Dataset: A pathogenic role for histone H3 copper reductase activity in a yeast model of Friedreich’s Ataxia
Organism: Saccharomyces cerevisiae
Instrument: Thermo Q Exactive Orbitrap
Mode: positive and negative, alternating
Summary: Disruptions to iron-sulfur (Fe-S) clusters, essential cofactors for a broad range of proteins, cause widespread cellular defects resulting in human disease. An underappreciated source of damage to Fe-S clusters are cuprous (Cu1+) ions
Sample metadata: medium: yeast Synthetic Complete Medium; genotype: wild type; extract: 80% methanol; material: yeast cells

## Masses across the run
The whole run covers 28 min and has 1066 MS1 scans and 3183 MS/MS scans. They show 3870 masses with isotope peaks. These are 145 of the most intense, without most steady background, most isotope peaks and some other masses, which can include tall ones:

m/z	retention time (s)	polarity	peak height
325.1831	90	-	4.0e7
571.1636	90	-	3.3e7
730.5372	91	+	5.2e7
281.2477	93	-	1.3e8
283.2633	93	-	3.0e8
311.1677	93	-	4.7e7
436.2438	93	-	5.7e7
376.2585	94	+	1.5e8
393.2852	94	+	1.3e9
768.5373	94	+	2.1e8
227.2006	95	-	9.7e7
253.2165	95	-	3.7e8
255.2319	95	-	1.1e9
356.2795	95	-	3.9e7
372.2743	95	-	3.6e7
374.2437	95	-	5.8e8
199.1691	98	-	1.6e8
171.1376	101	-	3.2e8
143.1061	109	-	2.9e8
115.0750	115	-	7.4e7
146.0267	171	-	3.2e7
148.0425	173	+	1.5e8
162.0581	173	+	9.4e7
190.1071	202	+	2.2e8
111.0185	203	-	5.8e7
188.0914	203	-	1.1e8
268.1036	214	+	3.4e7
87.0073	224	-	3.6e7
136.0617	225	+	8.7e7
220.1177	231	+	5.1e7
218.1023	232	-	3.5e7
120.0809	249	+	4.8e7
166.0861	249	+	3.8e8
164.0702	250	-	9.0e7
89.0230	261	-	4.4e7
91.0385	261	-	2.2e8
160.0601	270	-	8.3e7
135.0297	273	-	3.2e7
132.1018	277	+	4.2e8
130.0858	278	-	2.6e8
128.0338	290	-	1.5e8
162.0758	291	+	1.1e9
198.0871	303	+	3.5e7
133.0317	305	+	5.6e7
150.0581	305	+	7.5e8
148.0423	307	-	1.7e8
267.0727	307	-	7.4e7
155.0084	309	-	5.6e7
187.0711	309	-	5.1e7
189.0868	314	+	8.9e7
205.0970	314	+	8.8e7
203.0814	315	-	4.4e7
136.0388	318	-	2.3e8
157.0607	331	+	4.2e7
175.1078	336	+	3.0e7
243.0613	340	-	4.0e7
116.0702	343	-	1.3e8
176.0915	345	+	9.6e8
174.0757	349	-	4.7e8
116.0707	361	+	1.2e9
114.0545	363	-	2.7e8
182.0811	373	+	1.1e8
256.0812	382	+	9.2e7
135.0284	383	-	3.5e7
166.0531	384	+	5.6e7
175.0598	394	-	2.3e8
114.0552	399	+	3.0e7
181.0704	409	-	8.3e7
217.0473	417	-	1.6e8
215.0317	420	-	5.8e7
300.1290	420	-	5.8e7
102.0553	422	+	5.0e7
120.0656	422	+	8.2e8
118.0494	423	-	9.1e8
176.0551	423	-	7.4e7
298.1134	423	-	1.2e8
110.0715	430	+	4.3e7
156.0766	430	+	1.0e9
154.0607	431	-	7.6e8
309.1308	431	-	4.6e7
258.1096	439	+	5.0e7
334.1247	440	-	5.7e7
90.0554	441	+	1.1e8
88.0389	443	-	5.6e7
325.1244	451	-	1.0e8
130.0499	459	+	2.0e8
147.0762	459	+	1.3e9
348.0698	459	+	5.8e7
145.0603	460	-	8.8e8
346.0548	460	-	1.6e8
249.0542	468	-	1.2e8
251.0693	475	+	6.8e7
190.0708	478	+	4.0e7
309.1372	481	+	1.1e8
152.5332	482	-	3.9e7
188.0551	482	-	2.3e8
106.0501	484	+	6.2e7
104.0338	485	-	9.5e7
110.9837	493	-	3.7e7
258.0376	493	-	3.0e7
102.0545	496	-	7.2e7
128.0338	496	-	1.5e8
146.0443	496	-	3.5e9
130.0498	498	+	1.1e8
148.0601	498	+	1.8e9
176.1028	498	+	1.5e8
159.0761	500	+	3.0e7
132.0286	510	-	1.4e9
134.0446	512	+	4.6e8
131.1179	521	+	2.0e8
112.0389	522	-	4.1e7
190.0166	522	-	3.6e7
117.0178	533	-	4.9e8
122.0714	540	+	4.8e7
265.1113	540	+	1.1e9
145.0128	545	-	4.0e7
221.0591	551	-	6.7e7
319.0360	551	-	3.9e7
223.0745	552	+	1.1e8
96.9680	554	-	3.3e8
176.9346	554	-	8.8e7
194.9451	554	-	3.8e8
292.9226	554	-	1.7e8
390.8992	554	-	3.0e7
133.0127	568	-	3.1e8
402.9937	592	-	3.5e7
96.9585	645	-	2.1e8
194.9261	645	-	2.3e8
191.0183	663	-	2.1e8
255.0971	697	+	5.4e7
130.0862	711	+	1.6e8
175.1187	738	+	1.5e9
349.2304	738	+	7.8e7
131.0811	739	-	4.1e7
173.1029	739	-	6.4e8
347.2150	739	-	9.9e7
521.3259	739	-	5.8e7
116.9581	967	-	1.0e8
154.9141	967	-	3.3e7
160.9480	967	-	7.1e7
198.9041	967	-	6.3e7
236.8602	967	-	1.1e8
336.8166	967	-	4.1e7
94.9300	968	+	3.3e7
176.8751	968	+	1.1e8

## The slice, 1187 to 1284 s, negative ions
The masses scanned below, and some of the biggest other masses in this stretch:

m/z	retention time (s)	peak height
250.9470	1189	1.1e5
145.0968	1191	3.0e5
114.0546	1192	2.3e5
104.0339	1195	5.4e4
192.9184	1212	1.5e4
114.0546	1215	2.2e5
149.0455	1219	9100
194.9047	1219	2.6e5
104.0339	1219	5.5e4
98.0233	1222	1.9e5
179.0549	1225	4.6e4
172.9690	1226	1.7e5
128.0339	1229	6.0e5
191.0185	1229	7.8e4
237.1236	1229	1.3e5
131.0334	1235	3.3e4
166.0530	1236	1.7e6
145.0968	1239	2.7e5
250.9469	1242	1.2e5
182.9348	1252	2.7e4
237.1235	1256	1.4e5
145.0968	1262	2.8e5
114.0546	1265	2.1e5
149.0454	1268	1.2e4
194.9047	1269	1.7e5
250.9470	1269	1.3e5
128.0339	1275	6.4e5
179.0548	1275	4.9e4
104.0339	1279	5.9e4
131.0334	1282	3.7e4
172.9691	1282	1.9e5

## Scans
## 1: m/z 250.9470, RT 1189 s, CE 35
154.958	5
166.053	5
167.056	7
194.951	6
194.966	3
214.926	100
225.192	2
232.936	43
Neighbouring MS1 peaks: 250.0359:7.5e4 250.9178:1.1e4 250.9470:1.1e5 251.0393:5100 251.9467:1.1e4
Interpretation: Likely inorganic or metal-containing ion. (p = 0.80)

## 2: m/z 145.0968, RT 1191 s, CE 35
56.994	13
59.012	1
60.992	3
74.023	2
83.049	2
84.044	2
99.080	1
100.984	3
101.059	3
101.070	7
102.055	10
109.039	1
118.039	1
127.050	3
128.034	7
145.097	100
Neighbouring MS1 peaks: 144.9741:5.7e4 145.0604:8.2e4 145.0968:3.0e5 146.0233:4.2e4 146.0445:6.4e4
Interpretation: Best ion formula, uncertain: C6H13N2O2-. This spectrum alone may not be enough to confirm it.

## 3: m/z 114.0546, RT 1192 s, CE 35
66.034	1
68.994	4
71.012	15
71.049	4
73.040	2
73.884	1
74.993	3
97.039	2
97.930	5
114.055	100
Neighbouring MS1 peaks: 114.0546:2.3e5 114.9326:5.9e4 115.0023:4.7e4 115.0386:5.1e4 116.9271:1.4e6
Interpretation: Precursor loses HNCO to 71.049. Fragments with one fitting formula: 73.040 C2H5N2O-. No formula scored well. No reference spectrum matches.

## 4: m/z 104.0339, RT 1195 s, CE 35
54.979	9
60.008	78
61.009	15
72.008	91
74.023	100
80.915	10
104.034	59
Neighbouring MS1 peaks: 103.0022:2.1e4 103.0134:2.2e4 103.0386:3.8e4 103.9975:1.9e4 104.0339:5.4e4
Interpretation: Precursor loses CH2O to 74.023, CH4O to 72.008. No formula scored well. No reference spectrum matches.

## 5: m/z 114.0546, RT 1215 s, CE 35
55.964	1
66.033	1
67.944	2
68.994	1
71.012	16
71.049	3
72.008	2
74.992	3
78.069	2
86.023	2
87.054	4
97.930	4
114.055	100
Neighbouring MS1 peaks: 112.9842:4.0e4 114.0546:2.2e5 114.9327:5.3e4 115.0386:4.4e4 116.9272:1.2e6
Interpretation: Precursor loses C2H4 to 86.023, C3H6 to 72.008, HNCO to 71.049. No formula scored well. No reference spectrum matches.

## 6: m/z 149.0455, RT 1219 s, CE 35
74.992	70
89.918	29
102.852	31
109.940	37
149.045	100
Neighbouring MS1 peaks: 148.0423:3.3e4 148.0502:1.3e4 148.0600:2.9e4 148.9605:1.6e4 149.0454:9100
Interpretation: Best ion formula, uncertain: C5H9O5-. The spectrum may be mixed.

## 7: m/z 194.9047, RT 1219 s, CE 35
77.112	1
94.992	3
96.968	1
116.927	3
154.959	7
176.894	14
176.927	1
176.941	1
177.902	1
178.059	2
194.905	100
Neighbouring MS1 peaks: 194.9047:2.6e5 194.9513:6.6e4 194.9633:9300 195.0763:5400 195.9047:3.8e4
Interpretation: Likely inorganic or metal-containing ion. (p = 0.80)

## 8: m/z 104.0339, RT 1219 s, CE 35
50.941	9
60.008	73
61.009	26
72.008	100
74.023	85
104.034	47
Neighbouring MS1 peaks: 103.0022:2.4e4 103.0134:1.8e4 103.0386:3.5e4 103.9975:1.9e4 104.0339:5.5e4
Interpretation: Precursor loses CH2O to 74.023, CH4O to 72.008. No formula scored well. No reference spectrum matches.

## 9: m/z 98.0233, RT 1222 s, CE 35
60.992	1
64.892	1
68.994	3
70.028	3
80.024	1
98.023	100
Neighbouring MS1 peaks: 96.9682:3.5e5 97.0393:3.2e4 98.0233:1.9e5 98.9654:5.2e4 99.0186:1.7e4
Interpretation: Precursor loses CO to 70.028. No formula scored well. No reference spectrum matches.

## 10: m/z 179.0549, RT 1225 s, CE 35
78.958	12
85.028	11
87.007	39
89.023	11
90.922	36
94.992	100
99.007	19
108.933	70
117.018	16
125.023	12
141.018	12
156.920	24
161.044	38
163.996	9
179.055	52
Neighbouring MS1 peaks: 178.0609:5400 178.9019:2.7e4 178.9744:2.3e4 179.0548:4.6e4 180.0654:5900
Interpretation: Best ion formula, uncertain: C6H11O6-. This scan alone may not settle the call. Some main peaks are unassigned, so the spectrum may be mixed. The spectrum may be mixed.

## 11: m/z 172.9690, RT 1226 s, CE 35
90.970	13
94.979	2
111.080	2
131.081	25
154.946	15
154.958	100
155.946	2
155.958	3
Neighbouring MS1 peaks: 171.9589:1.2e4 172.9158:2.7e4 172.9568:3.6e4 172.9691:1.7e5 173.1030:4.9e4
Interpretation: Likely inorganic or metal-containing ion. (p = 0.80) The spectrum may be mixed.

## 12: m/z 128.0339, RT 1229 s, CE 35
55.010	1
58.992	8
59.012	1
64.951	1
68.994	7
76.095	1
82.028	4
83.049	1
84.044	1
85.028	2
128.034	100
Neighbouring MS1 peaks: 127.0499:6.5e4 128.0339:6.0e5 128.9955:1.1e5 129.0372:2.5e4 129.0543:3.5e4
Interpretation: Precursor loses HNCO to 85.028, CO2 to 84.044, CH2O2 to 82.028. No formula scored well. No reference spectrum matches.

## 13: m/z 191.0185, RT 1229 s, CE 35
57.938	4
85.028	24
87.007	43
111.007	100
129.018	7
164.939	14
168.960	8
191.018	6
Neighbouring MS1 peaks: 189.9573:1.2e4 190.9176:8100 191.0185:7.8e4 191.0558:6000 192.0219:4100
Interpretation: Best ion formula, uncertain: C6H7O7-. This spectrum alone may not be enough to confirm it.

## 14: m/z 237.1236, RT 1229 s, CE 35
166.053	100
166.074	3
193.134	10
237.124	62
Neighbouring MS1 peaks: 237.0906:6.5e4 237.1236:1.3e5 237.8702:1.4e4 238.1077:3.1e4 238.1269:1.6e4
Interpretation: Ion C12H17N2O3-; neutral C12H18N2O3, RDBE 5; structure open.
Peak assignments: 237.124 precursor | 193.134 C11H17N2O-

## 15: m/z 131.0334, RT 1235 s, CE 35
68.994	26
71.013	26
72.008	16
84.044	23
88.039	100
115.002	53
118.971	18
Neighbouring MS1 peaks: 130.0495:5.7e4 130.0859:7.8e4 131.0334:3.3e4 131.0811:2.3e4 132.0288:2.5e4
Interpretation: Fragments with one fitting formula: 71.013 C3H3O2-. No formula scored well. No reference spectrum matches. The spectrum may be mixed.

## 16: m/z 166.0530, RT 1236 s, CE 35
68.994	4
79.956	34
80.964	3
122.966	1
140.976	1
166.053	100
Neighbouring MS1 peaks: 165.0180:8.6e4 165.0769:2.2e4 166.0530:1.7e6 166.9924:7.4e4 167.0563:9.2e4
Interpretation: Likely inorganic or metal-containing ion. This scan alone may not settle the call. (p = 0.78)

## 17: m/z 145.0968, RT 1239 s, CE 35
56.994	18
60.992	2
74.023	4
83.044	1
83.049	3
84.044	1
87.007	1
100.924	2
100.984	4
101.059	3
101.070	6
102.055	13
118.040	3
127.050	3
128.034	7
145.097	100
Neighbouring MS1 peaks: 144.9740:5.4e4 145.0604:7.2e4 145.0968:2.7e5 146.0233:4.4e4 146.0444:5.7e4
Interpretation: Best ion formula, uncertain: C6H13N2O2-. This spectrum alone may not be enough to confirm it.

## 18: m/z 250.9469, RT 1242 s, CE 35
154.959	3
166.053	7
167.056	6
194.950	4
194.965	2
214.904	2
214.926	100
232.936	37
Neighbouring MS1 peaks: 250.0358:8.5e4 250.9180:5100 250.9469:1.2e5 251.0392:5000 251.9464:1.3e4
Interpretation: Likely inorganic or metal-containing ion. (p = 0.80)

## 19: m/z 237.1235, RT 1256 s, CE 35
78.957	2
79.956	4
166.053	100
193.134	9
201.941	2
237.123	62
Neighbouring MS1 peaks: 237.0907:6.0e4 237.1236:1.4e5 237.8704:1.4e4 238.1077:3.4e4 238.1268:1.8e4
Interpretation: Ranked ion formulas (unconfirmed): C12H17N2O3- 0.87. Top candidate: [M-H]- of C12H18N2O3. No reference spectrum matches.

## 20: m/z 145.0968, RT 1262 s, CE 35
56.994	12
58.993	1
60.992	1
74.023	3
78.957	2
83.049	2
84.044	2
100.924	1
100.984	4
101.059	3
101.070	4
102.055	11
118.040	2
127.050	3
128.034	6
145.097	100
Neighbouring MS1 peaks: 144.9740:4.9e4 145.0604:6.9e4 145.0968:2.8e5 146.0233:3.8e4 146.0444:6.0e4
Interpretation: Best ion formula, uncertain: C6H13N2O2-. This spectrum alone may not be enough to confirm it.

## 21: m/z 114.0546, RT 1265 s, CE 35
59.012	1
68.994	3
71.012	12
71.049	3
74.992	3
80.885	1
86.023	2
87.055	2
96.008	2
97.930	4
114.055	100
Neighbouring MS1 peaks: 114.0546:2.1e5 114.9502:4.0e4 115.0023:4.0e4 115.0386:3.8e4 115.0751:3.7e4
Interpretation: Precursor loses C2H4 to 86.023, HNCO to 71.049. No formula scored well. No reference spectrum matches.

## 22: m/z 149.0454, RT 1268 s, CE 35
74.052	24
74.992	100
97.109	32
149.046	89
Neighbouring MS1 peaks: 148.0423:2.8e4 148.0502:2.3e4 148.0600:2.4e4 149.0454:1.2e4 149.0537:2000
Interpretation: Best ion formula, uncertain: C5H9O5-. The spectrum may be mixed.

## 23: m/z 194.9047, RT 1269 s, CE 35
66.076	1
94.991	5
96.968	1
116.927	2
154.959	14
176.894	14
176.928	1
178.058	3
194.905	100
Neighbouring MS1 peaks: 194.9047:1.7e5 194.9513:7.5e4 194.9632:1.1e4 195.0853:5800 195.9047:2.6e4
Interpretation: Likely inorganic or metal-containing ion. (p = 0.80)

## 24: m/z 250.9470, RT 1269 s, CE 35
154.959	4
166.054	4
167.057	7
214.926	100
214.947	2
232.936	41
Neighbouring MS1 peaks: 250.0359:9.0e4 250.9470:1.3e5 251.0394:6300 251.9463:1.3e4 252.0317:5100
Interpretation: Likely inorganic or metal-containing ion. (p = 0.80)

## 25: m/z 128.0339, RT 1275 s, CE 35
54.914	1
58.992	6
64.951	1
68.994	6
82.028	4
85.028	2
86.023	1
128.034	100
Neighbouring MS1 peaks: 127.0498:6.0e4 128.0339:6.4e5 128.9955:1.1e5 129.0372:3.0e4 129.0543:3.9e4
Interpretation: Precursor loses C2H2O to 86.023, HNCO to 85.028, CH2O2 to 82.028. No formula scored well. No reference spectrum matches.

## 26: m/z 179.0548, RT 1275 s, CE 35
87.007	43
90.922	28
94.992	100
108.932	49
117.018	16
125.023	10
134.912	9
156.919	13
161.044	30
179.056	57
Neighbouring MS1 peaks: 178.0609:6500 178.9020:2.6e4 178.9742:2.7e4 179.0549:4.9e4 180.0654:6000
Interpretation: Best ion formula, uncertain: C6H11O6-. This scan alone may not settle the call. Some main peaks are unassigned, so the spectrum may be mixed. The spectrum may be mixed.

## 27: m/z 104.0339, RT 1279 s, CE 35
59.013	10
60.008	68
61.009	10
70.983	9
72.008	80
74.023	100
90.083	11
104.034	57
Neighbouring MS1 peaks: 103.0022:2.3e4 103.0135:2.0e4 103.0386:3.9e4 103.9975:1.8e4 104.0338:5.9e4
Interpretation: Precursor loses CH2O to 74.023, CH4O to 72.008, CH3NO to 59.013. Fragments with one fitting formula: 59.013 C2H3O2-. No formula scored well. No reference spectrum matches.

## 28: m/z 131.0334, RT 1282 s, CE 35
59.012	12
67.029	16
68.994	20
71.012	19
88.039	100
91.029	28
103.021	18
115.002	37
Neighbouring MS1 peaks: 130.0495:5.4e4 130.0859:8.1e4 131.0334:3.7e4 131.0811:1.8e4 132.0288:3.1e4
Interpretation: Fragments with one fitting formula: 115.002 C4H3O4-. No formula scored well. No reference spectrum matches. The spectrum may be mixed.

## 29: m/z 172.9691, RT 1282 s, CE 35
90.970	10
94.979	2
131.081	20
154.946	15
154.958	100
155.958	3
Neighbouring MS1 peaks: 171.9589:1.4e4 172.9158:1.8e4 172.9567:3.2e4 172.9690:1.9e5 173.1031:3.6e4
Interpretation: Likely inorganic or metal-containing ion. (p = 0.80)

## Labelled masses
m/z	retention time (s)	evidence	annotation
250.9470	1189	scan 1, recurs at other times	probably an inorganic or metal-containing ion (perhaps background, or a peak's tail)
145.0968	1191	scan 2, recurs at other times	tentatively C6H13N2O2- (perhaps background, or a peak's tail)
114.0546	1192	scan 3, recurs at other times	unlabelled (perhaps background, or a peak's tail)
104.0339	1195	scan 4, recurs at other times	unlabelled (perhaps background, or a peak's tail)
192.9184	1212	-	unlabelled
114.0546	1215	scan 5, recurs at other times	unlabelled (perhaps background, or a peak's tail)
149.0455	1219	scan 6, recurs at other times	tentatively C5H9O5- (the spectrum may be mixed) (perhaps background, or a peak's tail)
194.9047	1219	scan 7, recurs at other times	probably an inorganic or metal-containing ion (perhaps background, or a peak's tail)
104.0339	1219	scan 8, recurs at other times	unlabelled (perhaps background, or a peak's tail)
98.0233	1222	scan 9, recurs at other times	unlabelled (perhaps background, or a peak's tail)
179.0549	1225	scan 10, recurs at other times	tentatively C6H11O6- (the spectrum may be mixed) (perhaps background, or a peak's tail)
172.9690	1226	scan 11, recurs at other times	probably an inorganic or metal-containing ion (perhaps background, or a peak's tail)
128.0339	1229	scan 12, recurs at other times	unlabelled (perhaps background, or a peak's tail)
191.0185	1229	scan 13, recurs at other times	tentatively C6H7O7- (perhaps background, or a peak's tail)
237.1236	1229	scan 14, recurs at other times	C12H17N2O3- (perhaps background, or a peak's tail)
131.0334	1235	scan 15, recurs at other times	unlabelled (perhaps background, or a peak's tail)
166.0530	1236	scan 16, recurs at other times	probably an inorganic or metal-containing ion (perhaps background, or a peak's tail)
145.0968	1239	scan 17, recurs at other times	tentatively C6H13N2O2- (perhaps background, or a peak's tail)
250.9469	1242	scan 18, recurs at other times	probably an inorganic or metal-containing ion (perhaps background, or a peak's tail)
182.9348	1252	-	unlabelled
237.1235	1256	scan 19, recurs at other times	unlabelled (perhaps background, or a peak's tail)
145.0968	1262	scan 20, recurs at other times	tentatively C6H13N2O2- (perhaps background, or a peak's tail)
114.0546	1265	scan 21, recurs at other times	unlabelled (perhaps background, or a peak's tail)
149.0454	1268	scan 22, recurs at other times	tentatively C5H9O5- (the spectrum may be mixed) (perhaps background, or a peak's tail)
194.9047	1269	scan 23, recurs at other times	probably an inorganic or metal-containing ion (perhaps background, or a peak's tail)
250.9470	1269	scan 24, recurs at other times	probably an inorganic or metal-containing ion (perhaps background, or a peak's tail)
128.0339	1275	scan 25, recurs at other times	unlabelled (perhaps background, or a peak's tail)
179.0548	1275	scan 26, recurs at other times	tentatively C6H11O6- (the spectrum may be mixed) (perhaps background, or a peak's tail)
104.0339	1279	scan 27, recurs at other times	unlabelled (perhaps background, or a peak's tail)
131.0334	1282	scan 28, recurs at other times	unlabelled (perhaps background, or a peak's tail)
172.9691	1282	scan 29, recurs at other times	probably an inorganic or metal-containing ion (perhaps background, or a peak's tail)